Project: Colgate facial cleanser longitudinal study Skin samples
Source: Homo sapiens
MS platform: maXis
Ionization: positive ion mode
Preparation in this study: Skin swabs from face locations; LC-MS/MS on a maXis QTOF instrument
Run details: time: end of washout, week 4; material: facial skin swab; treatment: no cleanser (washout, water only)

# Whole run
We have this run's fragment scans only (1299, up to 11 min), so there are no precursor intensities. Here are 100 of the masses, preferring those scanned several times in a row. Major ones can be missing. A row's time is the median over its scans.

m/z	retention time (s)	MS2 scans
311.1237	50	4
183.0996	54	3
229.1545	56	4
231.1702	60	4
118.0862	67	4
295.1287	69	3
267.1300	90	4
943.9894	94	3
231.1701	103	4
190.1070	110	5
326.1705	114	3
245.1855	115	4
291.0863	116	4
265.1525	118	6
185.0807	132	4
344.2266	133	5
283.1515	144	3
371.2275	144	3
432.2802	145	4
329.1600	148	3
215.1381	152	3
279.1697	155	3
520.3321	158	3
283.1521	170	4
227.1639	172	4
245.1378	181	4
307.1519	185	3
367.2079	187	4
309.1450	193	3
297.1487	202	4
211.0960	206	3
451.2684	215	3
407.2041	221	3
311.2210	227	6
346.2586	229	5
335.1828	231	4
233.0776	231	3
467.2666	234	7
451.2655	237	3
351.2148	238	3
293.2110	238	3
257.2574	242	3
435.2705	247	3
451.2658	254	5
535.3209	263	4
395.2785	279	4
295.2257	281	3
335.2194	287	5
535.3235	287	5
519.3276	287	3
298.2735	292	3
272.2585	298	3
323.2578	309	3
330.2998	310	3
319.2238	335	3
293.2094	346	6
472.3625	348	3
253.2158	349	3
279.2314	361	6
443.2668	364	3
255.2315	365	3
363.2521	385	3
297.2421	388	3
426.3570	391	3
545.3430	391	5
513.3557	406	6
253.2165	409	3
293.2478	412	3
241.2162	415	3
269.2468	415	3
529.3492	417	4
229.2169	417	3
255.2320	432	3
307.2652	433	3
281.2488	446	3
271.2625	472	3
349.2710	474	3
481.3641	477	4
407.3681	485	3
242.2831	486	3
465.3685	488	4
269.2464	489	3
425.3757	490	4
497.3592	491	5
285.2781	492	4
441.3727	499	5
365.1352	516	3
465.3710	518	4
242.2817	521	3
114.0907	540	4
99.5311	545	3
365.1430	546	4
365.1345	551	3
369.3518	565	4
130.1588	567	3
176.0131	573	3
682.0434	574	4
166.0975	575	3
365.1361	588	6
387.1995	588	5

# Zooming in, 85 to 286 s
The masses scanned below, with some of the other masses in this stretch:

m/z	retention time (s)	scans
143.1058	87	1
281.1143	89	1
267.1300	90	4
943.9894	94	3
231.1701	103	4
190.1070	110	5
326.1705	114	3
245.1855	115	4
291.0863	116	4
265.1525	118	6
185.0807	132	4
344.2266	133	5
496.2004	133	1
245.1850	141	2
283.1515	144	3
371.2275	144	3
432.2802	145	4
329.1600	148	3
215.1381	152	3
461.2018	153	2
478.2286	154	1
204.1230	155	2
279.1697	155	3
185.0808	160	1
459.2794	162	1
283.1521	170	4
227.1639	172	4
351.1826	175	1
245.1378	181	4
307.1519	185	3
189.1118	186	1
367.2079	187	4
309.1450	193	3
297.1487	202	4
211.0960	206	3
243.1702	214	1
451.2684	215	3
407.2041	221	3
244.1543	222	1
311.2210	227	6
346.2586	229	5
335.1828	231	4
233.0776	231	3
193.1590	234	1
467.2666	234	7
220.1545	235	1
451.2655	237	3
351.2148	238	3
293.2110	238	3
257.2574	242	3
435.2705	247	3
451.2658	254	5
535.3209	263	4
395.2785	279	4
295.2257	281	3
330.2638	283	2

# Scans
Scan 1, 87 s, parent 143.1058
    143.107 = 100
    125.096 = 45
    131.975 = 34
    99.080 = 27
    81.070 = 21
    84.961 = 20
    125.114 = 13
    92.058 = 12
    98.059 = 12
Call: Likely formula C8H14O2 ([M+H]+, ion C8H15O2+). (p = 0.95).
Possible structures for C8H14O2 [M+H]+ (probability): CCCC1CCCC(=O)O1 0.27 | 2,3a-dimethyl-4,5,6,6a-tetrahydrocyclopenta[d][1,3]dioxole, CC1OC2CCCC2(C)O1 0.08 | 1-(2-methyloxolan-2-yl)propan-1-one, CCC(=O)C1(C)CCCO1 0.06 | none of these 0.59
Peak formulas, by exact mass: 81.070: C6H9+ loss of C2H6O2 | 99.080: C6H11O+ loss of C2H4O | 125.096: C8H13O+ loss of H2O | 143.107: C8H15O2+ precursor

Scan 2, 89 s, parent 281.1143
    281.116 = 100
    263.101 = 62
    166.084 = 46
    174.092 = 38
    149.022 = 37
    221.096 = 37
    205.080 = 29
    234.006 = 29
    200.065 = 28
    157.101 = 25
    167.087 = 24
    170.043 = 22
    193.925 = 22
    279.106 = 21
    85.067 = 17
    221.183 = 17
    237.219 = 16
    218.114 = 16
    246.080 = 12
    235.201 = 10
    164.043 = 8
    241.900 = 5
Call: Best ion formula, uncertain: C16H16F3O+.

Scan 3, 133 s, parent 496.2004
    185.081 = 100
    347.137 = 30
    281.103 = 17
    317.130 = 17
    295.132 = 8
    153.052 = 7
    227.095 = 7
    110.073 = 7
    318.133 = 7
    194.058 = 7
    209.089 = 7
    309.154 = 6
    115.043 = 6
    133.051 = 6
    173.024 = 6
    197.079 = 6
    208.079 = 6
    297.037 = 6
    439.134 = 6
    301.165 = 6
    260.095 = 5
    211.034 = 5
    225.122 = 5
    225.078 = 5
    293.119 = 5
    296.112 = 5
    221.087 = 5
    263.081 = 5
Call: Ion formula C20H34NO13+; adduct and structure open. (p = 0.98).
Peak formulas, by exact mass: 185.081: C9H13O4+ | 260.095: C7H18NO9+ | 301.165: C15H25O6+ loss of C5H9NO7 | 309.154: C13H25O8+ loss of C7H9NO5

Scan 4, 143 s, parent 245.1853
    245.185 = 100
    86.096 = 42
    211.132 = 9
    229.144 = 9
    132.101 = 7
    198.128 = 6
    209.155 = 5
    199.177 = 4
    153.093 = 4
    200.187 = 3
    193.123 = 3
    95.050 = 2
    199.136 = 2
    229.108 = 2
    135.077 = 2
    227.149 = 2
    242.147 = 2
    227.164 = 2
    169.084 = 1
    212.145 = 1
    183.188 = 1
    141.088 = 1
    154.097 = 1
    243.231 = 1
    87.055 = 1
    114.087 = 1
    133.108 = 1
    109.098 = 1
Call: Likely formula C12H24N2O3 ([M+H]+, ion C12H25N2O3+). (p = 0.90).
Possible structures for C12H24N2O3 [M+H]+ (probability): Leucylleucine, CC(C)CC(N)C(=O)NC(CC(C)C)C(=O)O 0.09 | H-Leu-Ile-OH, CCC(C)C(NC(=O)C(N)CC(C)C)C(=O)O 0.06 | none of these 0.85
Peak formulas, by exact mass: 86.096: C5H12N+ loss of C7H13NO3 | 95.050: C6H7O+ | 132.101: C6H14NO2+ loss of C6H11NO | 135.077: C4H11N2O3+ loss of C8H14 | 245.185: C12H25N2O3+ precursor

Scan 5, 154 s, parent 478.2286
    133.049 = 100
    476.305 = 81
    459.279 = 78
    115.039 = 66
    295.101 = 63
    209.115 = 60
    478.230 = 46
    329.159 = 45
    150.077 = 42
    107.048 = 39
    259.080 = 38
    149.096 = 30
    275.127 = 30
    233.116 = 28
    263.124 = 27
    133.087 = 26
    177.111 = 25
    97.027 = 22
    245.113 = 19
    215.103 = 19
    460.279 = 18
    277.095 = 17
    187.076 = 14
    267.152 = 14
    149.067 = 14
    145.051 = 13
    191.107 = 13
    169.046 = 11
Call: Ion formula C21H36NO11+; adduct and structure open. (p = 0.92). Class: Fatty Acyls.
Peak formulas, by exact mass: 97.027: C5H5O2+ | 107.048: C7H7O+ | 115.039: C5H7O3+ | 133.049: C5H9O4+ | 149.096: C10H13O+ | 150.077: C5H12NO4+ | 177.111: C8H17O4+ | 187.076: C12H11O2+ | 191.107: C12H15O2+ | 233.116: C14H17O3+ | 259.080: C11H15O7+ | 295.101: C11H19O9+ loss of C10H17NO2 | 329.159: C16H25O7+ loss of C5H11NO4 | 478.230: C21H36NO11+ precursor

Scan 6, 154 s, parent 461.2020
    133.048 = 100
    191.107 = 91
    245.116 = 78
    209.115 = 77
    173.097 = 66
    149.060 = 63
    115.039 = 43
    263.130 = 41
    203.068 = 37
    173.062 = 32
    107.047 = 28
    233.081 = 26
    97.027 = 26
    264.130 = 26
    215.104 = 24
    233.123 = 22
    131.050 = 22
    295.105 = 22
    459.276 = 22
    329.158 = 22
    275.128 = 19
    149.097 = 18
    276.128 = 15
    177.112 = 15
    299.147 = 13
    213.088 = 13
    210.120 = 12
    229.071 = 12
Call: [M+H]+ of C21H32O11; probably CC(CCc1ccc(O)cc1)OC1OC(COC2OCC(O)(CO)C2O)C(O)C(O)C1O or a near isomer. (p = 0.81).
Possible structures for C21H32O11 [M+H]+ (probability): CC(CCc1ccc(O)cc1)OC1OC(COC2OCC(O)(CO)C2O)C(O)C(O)C1O 0.16 | none of these 0.84
Peak formulas, by exact mass: 97.027: C5H5O2+ | 115.039: C5H7O3+ | 131.050: C9H7O+ | 133.048: C5H9O4+ | 149.060: C9H9O2+ | 149.097: C10H13O+ | 173.097: C12H13O+ | 177.112: C8H17O4+ | 191.107: C12H15O2+ | 209.115: C12H17O3+ | 229.071: C10H13O6+ | 233.081: C13H13O4+ | 245.116: C15H17O3+ | 299.147: C15H23O6+ loss of C6H10O5 | 329.158: C16H25O7+ loss of C5H8O4

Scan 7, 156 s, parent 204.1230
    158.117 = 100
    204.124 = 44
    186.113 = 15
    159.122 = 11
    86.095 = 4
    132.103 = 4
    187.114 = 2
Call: Ion formula C9H18NO4+; adduct and structure open. (p = 0.92).
Peak formulas, by exact mass: 86.095: C5H12N+ loss of C4H6O4 | 158.117: C8H16NO2+ loss of CH2O2 | 186.113: C9H16NO3+ loss of H2O | 204.124: C9H18NO4+ precursor

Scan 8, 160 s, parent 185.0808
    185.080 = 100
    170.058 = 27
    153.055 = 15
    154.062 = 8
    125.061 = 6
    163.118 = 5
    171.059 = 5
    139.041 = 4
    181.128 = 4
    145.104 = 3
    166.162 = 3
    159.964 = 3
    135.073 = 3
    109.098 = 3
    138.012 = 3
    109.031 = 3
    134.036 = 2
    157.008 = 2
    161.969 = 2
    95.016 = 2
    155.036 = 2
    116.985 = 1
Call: Likely formula C9H12O4 ([M+H]+, ion C9H13O4+). (p = 0.96).
Possible structures for C9H12O4 [M+H]+ (probability): ubiquinol-0, COc1c(O)cc(C)c(O)c1OC 0.17 | 2,4,5-trimethoxyphenol, COc1cc(OC)c(OC)cc1O 0.11 | 2,3,5-trimethoxyphenol, COc1cc(O)c(OC)c(OC)c1 0.06 | 3,4,5-Trimethoxyphenol, COc1cc(O)cc(OC)c1OC 0.05 | none of these 0.61
Peak formulas, by exact mass: 125.061: C7H9O2+ loss of C2H4O2 | 153.055: C8H9O3+ loss of CH4O | 185.080: C9H13O4+ precursor

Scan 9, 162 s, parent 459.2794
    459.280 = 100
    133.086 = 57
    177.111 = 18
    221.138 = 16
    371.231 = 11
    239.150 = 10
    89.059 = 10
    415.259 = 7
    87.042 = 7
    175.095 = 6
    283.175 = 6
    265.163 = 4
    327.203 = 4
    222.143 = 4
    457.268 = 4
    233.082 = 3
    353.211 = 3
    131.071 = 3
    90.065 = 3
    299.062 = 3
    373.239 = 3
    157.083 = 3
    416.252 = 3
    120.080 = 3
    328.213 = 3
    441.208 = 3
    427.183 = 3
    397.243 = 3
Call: Formula C20H42O11, ion [M+H]+. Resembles decaethylene glycol (OCCOCCOCCOCCOCCOCCOCCOCCOCCOCCO) but not peak for peak; possibly an isomer.
Peak formulas, by exact mass: 89.059: C4H9O2+ | 131.071: C6H11O3+ | 133.086: C6H13O3+ | 175.095: C8H15O4+ | 177.111: C8H17O4+ | 221.138: C10H21O5+ | 239.150: C10H23O6+ | 265.163: C12H25O6+ loss of C8H18O5 | 283.175: C12H27O7+ loss of C8H16O4 | 327.203: C14H31O8+ loss of C6H12O3 | 397.243: C18H37O9+ loss of C2H6O2 | 459.280: C20H43O11+ precursor

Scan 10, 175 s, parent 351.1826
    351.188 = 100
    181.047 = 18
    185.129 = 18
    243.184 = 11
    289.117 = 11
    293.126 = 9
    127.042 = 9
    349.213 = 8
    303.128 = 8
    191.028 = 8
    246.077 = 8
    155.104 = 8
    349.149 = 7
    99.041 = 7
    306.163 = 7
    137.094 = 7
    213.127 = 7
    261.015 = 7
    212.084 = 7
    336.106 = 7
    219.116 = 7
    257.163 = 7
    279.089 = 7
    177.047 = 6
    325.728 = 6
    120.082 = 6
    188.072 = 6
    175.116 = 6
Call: Precursor loses CH3NO to 306.163. No confident formula. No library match.

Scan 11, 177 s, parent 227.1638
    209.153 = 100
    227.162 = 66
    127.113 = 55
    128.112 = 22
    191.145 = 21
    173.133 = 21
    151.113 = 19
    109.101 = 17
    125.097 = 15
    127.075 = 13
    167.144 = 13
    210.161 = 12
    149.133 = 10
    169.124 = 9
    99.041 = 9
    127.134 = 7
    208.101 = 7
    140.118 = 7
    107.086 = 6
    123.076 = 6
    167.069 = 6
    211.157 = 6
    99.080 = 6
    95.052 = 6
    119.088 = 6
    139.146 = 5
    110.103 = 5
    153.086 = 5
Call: Likely formula C13H22O3 ([M+H]+, ion C13H23O3+). (p = 0.93).
Peak formulas, by exact mass: 99.080: C6H11O+ loss of C7H12O2 | 107.086: C8H11+ loss of C5H12O3 | 109.101: C8H13+ loss of C5H10O3 | 125.097: C8H13O+ loss of C5H10O2 | 127.075: C7H11O2+ loss of C6H12O | 149.133: C11H17+ loss of C2H6O3 | 151.113: C10H15O+ loss of C3H8O2 | 173.133: C13H17+ loss of 3 H2O | 209.153: C13H21O2+ loss of H2O | 227.162: C13H23O3+ precursor

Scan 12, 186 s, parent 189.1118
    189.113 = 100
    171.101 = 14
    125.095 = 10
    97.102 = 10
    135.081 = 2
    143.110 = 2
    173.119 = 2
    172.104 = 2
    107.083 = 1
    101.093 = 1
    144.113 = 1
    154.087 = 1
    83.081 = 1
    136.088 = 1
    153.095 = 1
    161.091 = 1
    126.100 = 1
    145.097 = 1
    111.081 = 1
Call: Putatively Azelaic acid (C9H16O4, [M+H]+): O=C(O)CCCCCCCC(=O)O.
Peak formulas, by exact mass: 97.102: C7H13+ loss of C2H4O4 | 125.095: C8H13O+ loss of CH2O2 + H2O | 135.081: C9H11O+ loss of 3 H2O | 171.101: C9H15O3+ loss of H2O | 189.113: C9H17O4+ precursor

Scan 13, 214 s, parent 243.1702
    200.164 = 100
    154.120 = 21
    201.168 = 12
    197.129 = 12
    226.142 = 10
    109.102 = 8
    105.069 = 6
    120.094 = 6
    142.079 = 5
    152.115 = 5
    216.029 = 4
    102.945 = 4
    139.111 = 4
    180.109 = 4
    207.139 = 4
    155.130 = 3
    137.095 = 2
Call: Likely formula C12H22N2O3 ([M+H]+, ion C12H23N2O3+). (p = 0.91).
Peak formulas, by exact mass: 105.069: C8H9+ | 109.102: C8H13+ loss of C4H10N2O3 | 197.129: C10H17N2O2+ loss of C2H6O | 200.164: C11H22NO2+ loss of HNCO | 226.142: C12H20NO3+ loss of NH3

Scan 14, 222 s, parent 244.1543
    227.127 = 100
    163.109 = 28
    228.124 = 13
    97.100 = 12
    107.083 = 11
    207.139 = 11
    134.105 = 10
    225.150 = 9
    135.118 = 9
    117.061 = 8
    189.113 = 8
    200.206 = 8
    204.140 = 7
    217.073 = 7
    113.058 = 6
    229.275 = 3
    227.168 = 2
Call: Ion formula C12H22NO4+; adduct and structure open. (p = 0.90).
Peak formulas, by exact mass: 97.100: C7H13+ loss of C5H9NO4 | 189.113: C9H17O4+ loss of C3H5N | 227.127: C12H19O4+ loss of NH3 | 228.124: C11H18NO4+ loss of CH4

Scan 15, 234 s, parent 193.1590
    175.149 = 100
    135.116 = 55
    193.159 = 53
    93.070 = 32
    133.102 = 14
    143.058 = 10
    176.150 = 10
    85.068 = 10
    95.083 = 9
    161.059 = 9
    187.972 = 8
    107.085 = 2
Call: Likely formula C13H20O ([M+H]+, ion C13H21O+). (p = 0.77).
Peak formulas, by exact mass: 93.070: C7H9+ loss of C6H12O | 133.102: C10H13+ loss of C3H8O | 135.116: C10H15+ loss of C3H6O | 175.149: C13H19+ loss of H2O | 193.159: C13H21O+ precursor

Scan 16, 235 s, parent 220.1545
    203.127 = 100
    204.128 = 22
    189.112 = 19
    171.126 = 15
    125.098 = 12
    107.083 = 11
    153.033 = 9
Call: Likely formula C10H18O4 ([M+NH4]+, ion C10H22NO4+). (p = 0.93).
Possible structures for C10H18O4 [M+NH4]+ (probability): Sebacic acid, O=C(O)CCCCCCCCC(=O)O 0.16 | (3,5,6-trimethyl-1,4-dioxan-2-yl)methyl acetate, CC(=O)OCC1OC(C)C(C)OC1C 0.07 | none of these 0.77
Peak formulas, by exact mass: 189.112: C9H17O4+ loss of CH5N | 203.127: C10H19O4+ loss of NH3

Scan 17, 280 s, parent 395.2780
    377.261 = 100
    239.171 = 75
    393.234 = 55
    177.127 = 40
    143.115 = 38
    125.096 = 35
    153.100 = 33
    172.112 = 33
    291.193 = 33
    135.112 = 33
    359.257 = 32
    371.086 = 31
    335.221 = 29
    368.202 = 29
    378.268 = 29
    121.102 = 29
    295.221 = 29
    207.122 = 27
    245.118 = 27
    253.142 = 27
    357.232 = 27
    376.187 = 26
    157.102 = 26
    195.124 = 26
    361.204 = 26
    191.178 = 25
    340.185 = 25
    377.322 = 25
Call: Precursor loses 2 H2O to 359.257. By mass alone: 172.112 C12H14N+, 157.102 C12H13+, 135.112 C5H15N2O2+. No confident formula. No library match.

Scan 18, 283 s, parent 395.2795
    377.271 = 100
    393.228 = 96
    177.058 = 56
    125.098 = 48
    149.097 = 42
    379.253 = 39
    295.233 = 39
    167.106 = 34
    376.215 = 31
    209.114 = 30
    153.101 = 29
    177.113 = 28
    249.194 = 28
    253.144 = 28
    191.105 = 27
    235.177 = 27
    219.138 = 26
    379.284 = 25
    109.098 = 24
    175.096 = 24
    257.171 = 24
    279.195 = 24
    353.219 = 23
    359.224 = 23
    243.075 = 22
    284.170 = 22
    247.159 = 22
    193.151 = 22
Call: Best ion formula, uncertain: C23H39O5+. Some main peaks are unassigned, so the spectrum may be mixed.

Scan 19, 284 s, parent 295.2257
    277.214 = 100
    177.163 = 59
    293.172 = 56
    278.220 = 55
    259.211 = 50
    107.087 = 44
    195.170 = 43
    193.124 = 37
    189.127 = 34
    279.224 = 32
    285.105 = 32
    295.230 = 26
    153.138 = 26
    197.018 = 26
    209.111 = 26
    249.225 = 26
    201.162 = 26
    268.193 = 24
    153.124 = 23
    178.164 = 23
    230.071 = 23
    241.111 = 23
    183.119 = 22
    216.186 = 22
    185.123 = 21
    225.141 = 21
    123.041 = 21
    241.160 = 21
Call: Ion formula C18H31O3+; adduct and structure open. Some main peaks are unassigned, so the spectrum may be mixed.

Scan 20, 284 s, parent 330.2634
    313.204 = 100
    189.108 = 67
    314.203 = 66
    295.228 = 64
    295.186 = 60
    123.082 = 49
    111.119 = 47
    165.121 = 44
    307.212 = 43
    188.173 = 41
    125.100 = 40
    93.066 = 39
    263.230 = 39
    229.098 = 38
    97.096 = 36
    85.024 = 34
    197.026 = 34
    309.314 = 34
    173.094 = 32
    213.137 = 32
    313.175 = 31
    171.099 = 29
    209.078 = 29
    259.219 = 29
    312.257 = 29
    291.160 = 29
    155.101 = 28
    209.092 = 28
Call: Precursor loses H2O + NH3 to 295.228. No confident formula. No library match.

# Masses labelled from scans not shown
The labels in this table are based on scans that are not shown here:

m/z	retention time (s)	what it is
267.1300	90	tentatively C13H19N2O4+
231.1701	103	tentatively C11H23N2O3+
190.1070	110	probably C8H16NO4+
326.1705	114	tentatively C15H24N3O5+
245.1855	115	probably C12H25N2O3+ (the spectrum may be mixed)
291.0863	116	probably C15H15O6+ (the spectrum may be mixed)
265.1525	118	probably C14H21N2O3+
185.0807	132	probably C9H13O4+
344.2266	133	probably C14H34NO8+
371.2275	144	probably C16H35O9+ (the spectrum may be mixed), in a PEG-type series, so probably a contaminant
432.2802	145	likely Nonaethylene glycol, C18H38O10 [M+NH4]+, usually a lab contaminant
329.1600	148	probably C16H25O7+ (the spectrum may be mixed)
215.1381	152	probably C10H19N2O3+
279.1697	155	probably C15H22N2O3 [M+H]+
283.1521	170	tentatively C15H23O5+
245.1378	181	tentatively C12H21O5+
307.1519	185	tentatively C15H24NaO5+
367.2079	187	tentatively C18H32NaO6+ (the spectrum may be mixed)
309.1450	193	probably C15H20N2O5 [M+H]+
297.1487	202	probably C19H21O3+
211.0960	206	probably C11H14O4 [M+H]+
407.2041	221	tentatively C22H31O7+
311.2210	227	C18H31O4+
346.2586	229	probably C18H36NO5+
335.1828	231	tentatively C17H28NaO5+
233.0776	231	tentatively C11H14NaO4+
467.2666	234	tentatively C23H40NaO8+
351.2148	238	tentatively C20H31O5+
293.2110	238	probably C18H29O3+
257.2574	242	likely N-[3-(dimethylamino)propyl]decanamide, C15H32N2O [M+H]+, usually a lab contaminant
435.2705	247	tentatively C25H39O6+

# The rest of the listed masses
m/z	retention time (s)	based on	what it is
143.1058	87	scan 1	probably C8H14O2 [M+H]+
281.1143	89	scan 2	tentatively C16H16F3O+
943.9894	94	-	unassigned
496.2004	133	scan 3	C20H34NO13+
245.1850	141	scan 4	probably C12H24N2O3 [M+H]+
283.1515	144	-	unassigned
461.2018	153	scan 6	likely CC(CCc1ccc(O)cc1)OC1OC(COC2OCC(O)(CO)C2O)C(O)C(O)C1O or an isomer, C21H32O11 [M+H]+
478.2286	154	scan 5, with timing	probably [M+NH4]+ of the molecule that gives 461.2018 (C21H32O11)
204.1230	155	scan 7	C9H18NO4+
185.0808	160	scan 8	probably C9H12O4 [M+H]+
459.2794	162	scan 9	tentatively decaethylene glycol or an isomer, C20H42O11 [M+H]+, usually a lab contaminant
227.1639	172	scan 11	probably C13H22O3 [M+H]+
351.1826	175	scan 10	unassigned
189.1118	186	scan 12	putatively Azelaic acid, C9H16O4 [M+H]+
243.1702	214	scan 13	probably C12H22N2O3 [M+H]+
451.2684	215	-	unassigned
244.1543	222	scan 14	C12H22NO4+
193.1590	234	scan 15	probably C13H20O [M+H]+
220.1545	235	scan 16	probably C10H18O4 [M+NH4]+
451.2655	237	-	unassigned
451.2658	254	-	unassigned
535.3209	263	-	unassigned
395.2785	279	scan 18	tentatively C23H39O5+ (the spectrum may be mixed)
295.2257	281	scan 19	probably C18H31O3+ (the spectrum may be mixed)
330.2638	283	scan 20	unassigned

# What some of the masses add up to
- At 153 s, 2 masses probably come from one molecule, likely CC(CCc1ccc(O)cc1)OC1OC(COC2OCC(O)(CO)C2O)C(O)C(O)C1O or an isomer (C21H32O11): 461.2018 [M+H]+ and 478.2286 [M+NH4]+.